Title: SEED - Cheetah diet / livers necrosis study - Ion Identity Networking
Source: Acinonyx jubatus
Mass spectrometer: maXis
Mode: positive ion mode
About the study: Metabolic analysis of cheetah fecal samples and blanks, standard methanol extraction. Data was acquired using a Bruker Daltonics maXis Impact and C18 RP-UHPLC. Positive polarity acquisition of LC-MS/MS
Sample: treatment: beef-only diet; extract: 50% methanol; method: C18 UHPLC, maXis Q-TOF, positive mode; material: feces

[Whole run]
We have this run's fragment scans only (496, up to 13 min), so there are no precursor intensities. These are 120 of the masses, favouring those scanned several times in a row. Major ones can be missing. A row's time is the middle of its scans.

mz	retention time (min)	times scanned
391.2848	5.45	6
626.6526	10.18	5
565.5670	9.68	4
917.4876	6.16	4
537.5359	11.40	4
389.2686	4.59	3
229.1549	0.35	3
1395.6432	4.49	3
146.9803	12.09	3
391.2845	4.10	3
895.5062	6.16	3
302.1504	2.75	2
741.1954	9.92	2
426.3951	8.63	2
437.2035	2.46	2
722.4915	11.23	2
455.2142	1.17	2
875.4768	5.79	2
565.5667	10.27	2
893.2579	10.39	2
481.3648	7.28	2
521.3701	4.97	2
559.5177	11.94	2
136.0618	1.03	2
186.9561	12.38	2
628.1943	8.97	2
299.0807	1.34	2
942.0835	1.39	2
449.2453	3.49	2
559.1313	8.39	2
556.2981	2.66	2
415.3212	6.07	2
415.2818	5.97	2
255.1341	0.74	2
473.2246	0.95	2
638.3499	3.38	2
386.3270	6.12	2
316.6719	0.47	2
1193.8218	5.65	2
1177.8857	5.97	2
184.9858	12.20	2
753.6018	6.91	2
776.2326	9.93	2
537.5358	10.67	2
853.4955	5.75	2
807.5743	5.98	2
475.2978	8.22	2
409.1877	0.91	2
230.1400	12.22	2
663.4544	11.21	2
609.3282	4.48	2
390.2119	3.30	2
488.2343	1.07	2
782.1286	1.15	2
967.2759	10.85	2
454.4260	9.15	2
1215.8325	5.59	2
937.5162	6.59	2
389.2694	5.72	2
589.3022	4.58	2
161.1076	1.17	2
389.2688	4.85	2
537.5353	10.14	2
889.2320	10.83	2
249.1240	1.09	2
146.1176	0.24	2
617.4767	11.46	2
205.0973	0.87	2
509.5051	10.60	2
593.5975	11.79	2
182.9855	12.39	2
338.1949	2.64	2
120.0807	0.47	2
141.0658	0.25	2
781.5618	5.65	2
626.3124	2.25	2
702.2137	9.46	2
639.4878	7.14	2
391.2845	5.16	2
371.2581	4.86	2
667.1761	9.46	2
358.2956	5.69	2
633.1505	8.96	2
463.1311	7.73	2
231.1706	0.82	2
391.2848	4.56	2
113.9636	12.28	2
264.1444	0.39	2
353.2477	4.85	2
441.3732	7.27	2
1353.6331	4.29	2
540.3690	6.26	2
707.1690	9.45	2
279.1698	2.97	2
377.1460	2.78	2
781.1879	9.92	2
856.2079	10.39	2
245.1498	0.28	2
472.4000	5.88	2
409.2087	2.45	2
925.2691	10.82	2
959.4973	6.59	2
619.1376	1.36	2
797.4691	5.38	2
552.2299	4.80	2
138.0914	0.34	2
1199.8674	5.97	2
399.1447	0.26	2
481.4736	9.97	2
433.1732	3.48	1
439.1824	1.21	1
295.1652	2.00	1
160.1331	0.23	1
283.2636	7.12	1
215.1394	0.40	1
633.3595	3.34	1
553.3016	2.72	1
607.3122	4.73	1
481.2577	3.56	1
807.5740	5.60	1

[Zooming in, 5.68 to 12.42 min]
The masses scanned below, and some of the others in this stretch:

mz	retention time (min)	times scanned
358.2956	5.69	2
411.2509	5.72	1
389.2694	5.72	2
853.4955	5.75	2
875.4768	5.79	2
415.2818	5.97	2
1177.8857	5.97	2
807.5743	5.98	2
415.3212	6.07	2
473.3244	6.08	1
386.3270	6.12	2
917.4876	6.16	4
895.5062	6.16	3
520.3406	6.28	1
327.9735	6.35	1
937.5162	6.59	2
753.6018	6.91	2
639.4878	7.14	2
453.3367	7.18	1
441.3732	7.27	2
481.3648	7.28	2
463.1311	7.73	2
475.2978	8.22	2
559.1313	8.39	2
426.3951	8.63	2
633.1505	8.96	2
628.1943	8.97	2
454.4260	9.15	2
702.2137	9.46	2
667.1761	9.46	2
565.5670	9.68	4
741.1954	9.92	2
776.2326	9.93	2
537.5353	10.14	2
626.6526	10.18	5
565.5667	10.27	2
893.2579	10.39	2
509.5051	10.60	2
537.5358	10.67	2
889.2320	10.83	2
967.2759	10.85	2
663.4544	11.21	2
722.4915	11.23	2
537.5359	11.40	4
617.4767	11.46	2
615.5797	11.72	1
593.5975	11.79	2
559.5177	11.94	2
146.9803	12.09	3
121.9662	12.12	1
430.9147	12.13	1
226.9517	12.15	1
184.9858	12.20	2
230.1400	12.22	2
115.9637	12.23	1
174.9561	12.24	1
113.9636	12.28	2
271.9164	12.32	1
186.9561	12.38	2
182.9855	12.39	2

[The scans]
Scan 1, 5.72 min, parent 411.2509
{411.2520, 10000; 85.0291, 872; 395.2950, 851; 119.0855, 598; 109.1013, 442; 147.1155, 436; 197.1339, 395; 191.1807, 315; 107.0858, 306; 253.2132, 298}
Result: Best ion formula, uncertain: C24H36NaO4+.
Fragment ions:
  m/z 85.0291 C4H5O2+
  m/z 107.0858 C8H11+
  m/z 109.1013 C8H13+
  m/z 119.0855 C9H11+
  m/z 253.2132 C14H30NaO2+
  m/z 411.2520 C24H36NaO4+ (precursor)

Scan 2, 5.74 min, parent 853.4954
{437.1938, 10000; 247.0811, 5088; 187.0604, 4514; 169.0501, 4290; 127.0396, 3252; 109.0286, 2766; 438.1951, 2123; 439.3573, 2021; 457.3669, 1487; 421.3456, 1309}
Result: Ion C45H73O15+, likely [M+H]+ of C45H72O15; structure open.
Fragment ions:
  m/z 109.0286 C6H5O2+
  m/z 127.0396 C6H7O3+
  m/z 169.0501 C8H9O4+
  m/z 187.0604 C8H11O5+
  m/z 247.0811 C10H15O7+
  m/z 421.3456 C30H45O+
  m/z 439.3573 C30H47O2+
  m/z 457.3669 C30H49O3+

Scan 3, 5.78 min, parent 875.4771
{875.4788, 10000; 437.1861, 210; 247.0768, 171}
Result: Appears at about the same time as scan 2, and the two masses fit one molecule, C45H72O15, as [M+H]+ there and [M+Na]+ here. So this ion is probably C45H72NaO15+.

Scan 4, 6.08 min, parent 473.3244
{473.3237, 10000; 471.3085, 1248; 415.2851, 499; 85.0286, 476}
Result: Ion formula C27H46NaO5+; adduct and structure open. A better scan would help confirm this.

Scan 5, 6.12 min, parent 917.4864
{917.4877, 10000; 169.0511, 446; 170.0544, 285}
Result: Best ion formula, uncertain: C47H74NaO16+. A better scan would help confirm this.

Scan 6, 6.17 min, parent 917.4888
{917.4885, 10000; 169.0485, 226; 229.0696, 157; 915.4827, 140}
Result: Best ion formula, uncertain: C47H74NaO16+. A better scan would help confirm this.

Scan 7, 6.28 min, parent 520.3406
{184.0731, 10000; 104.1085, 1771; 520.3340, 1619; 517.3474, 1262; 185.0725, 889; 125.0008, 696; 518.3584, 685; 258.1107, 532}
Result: Ion C26H51NO7P+, likely [M+H]+ of C26H50NO7P; structure open. Class: Glycerophospholipids.
Fragment ions:
  m/z 125.0008 C2H6O4P+
  m/z 184.0731 C5H15NO4P+
  m/z 258.1107 C8H21NO6P+
  m/z 520.3340 C26H51NO7P+ (precursor)

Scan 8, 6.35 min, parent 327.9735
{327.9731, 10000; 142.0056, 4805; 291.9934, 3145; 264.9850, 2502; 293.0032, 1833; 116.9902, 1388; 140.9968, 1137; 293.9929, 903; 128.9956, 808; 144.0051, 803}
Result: Ion C9H6Cl2F6NO+, likely [M+H]+ of C9H5Cl2F6NO; structure open.
Structure candidates for C9H5Cl2F6NO [M+H]+, most likely first:
  2,5-dichloro-4-(1,1,2,3,3,3-hexafluoropropoxy)aniline, Nc1cc(Cl)c(OC(F)(F)C(F)C(F)(F)F)cc1Cl 0.48
  Nc1c(Cl)cc(OC(F)(F)C(F)C(F)(F)F)cc1Cl (in silico) 0.03
  none of these 0.49
Fragment ions:
  m/z 116.9902 C5H3ClF+
  m/z 142.0056 C6H5ClNO+
  m/z 144.0051 C6HF3N+
  m/z 264.9850 C8H4ClF6O+ (CH2ClN lost)
  m/z 293.0032 C9H6ClF6NO+•
  m/z 327.9731 C9H6Cl2F6NO+ (precursor)

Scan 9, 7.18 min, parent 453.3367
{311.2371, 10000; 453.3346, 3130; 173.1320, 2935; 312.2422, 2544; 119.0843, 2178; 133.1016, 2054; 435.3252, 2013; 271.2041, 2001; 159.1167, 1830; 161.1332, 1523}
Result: Ion C30H45O3+, likely [M+H]+ of C30H44O3; structure open. Class: Prenol lipids.
Structure candidates, most likely first:
  CC(=CCCC(CO)C1CCC2(C)C3=C(CCC12C)C1(C)CCC(=O)C(C)(C)C1CC3)C(=O)O as [M+H-H2O]+ 0.09
  CC(=CC=CC(C)C1CCC2(C)C3CCC4C(C)(C)C(=O)CCC45CC35CCC12C)C(=O)O as [M+H]+ 0.07
  Ganodermalactone X, CC1=CCC(C(C)C2CCC3(C)C4=C(CCC23C)C2(C)CCC(=O)C(C)(C)C2CC4)OC1=O as [M+H]+ 0.07
  none of these 0.77
Fragment ions:
  m/z 133.1016 C10H13+
  m/z 159.1167 C12H15+
  m/z 161.1332 C12H17+
  m/z 173.1320 C13H17+
  m/z 311.2371 C22H31O+
  m/z 435.3252 C30H43O2+ (H2O lost)
  m/z 453.3346 C30H45O3+ (precursor)

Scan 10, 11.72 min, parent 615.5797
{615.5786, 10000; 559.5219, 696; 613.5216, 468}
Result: Likely inorganic or metal-containing ion. A better scan would help confirm this.

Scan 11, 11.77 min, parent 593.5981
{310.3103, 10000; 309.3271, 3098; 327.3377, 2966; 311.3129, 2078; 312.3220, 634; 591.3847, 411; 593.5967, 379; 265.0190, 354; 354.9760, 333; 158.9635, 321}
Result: [M+H]+ of C38H76N2O2; probably CCCCCCCCCCCCCCCCCC(=O)NCCNC(=O)CCCCCCCCCCCCCCCCC or a near isomer. Class: Fatty Acyls.
Fragment ions:
  m/z 309.3271 C20H41N2+
  m/z 310.3103 C20H40NO+
  m/z 327.3377 C20H43N2O+
  m/z 593.5967 C38H77N2O2+ (precursor)

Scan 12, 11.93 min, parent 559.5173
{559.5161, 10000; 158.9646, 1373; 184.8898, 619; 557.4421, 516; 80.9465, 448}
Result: Likely inorganic or metal-containing ion.

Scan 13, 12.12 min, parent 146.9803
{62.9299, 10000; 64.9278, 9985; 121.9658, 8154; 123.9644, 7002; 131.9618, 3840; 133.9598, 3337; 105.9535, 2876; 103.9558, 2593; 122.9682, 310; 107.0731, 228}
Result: Likely inorganic or metal-containing ion.

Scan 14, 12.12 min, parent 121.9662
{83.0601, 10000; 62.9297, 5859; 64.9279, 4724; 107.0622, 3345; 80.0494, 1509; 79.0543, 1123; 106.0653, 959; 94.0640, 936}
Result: Likely inorganic or metal-containing ion. A better scan would help confirm this.

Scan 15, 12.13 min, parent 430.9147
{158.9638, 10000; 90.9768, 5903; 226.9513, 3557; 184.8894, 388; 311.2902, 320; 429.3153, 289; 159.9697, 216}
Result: Likely salt cluster ion.

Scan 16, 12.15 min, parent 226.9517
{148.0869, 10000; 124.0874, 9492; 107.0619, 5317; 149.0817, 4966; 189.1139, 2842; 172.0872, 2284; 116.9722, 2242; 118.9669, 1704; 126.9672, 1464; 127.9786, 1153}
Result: Likely salt cluster ion. A better scan would help confirm this.

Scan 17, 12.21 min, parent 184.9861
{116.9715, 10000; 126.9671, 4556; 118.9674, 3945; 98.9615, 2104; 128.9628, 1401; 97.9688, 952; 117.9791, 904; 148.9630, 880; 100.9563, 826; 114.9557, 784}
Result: Likely inorganic or metal-containing ion.

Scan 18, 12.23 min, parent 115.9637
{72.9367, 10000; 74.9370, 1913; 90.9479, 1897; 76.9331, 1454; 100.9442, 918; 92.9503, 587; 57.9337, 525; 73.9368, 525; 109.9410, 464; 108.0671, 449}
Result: Likely inorganic or metal-containing ion.

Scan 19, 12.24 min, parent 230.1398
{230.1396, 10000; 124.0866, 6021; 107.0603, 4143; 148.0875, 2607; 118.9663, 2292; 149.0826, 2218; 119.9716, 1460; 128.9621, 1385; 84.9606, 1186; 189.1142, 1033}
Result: Best ion formula, uncertain: C12H16N5+. A better scan would help confirm this.
Fragment ions:
  m/z 107.0603 C6H7N2+
  m/z 124.0866 C6H10N3+
  m/z 148.0875 C8H10N3+ (C4H6N2 lost)
  m/z 149.0826 C7H9N4+ (C5H7N lost)
  m/z 189.1142 C10H13N4+ (C2H3N lost)
  m/z 230.1396 C12H16N5+ (precursor)

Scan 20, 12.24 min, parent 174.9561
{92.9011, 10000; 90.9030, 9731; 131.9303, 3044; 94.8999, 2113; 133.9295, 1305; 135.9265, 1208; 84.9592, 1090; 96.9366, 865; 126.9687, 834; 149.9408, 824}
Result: Likely inorganic or metal-containing ion.

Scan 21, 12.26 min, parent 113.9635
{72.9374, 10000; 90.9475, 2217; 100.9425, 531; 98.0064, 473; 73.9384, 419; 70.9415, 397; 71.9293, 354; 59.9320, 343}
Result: Likely inorganic or metal-containing ion.

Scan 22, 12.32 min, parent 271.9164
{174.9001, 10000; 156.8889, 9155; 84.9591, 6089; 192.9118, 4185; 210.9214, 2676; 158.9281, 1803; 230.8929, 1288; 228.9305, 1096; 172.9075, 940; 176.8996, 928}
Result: Likely inorganic or metal-containing ion.

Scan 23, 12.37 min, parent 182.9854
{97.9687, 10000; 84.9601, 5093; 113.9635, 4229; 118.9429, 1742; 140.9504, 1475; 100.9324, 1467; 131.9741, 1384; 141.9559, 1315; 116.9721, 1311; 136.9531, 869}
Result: Likely inorganic or metal-containing ion.

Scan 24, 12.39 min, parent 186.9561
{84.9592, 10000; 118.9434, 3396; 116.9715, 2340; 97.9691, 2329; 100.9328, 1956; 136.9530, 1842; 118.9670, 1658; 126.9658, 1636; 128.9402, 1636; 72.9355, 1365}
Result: Likely inorganic or metal-containing ion.

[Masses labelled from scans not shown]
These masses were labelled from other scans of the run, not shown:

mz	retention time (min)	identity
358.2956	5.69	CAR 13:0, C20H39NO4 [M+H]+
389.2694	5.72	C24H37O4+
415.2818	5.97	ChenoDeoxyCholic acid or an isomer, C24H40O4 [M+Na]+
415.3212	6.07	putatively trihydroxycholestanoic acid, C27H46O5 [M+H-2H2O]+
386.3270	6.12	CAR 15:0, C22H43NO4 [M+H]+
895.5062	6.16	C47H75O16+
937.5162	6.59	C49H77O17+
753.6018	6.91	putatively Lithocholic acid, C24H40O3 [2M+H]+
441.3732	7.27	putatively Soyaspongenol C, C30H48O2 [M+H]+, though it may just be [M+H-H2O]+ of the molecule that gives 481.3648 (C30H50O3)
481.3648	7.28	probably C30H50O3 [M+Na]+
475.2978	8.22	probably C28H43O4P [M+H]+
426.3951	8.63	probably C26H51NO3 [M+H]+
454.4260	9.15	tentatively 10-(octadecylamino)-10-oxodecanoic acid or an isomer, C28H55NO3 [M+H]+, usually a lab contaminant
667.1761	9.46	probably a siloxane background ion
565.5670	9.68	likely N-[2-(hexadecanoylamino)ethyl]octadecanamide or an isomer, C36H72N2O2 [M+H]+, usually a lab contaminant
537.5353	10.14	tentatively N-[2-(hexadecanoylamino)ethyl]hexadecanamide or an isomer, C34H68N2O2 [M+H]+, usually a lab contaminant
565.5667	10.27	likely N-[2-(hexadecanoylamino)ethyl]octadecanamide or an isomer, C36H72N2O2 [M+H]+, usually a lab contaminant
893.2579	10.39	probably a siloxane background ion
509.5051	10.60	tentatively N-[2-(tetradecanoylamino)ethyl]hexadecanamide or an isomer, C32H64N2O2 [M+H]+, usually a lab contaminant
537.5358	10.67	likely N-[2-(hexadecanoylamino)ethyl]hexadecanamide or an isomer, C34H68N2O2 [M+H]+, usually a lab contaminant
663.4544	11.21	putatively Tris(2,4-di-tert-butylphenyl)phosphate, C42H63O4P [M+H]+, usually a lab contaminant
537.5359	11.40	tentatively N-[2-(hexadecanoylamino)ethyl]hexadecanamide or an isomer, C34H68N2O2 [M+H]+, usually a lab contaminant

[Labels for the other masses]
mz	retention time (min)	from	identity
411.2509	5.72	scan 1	tentatively C24H36NaO4+
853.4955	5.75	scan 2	probably C45H72O15 [M+H]+
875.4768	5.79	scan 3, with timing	probably [M+Na]+ of the molecule that gives 853.4955 (C45H72O15)
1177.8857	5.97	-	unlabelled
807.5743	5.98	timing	probably [2M+Na]+ of the molecule that gives 415.2818 (ChenoDeoxyCholic acid or an isomer)
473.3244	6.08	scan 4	probably C27H46NaO5+
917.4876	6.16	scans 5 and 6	tentatively C47H74NaO16+
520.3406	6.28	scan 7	probably C26H50NO7P [M+H]+
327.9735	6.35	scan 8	probably C9H5Cl2F6NO [M+H]+
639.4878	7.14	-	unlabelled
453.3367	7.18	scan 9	probably C30H44O3 [M+H]+
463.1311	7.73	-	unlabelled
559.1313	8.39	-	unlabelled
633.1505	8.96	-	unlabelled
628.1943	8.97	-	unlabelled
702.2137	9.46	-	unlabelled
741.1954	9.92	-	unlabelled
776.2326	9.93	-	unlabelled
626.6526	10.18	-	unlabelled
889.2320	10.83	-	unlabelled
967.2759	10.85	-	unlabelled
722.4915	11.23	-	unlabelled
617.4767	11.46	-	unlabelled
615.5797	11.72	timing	probably [M+Na]+ of the molecule that gives 593.5975 (C38H76N2O2), usually a lab contaminant
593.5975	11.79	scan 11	likely CCCCCCCCCCCCCCCCCC(=O)NCCNC(=O)CCCCCCCCCCCCCCCCC or an isomer, C38H76N2O2 [M+H]+, usually a lab contaminant
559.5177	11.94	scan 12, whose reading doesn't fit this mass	unlabelled
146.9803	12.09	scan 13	probably an inorganic or metal-containing ion
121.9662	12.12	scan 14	probably an inorganic or metal-containing ion
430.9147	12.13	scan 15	probably a salt cluster ion
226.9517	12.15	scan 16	probably a salt cluster ion
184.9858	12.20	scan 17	probably an inorganic or metal-containing ion
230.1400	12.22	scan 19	tentatively C12H16N5+
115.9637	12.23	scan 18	probably an inorganic or metal-containing ion
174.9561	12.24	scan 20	probably an inorganic or metal-containing ion
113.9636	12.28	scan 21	probably an inorganic or metal-containing ion
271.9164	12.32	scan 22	probably an inorganic or metal-containing ion
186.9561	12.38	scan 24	probably an inorganic or metal-containing ion
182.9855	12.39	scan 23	probably an inorganic or metal-containing ion

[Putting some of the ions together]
- At 5.75 min, 2 masses probably come from one molecule, C45H72O15: 853.4955 [M+H]+ and 875.4768 [M+Na]+.
- At 5.97 min, 2 masses probably come from one molecule, ChenoDeoxyCholic acid or an isomer (C24H40O4): 415.2818 [M+Na]+ and 807.5743 [2M+Na]+.
- At 11.79 min, 2 masses probably come from one molecule, likely CCCCCCCCCCCCCCCCCC(=O)NCCNC(=O)CCCCCCCCCCCCCCCCC or an isomer (C38H76N2O2), usually a lab contaminant: 593.5975 [M+H]+ and 615.5797 [M+Na]+.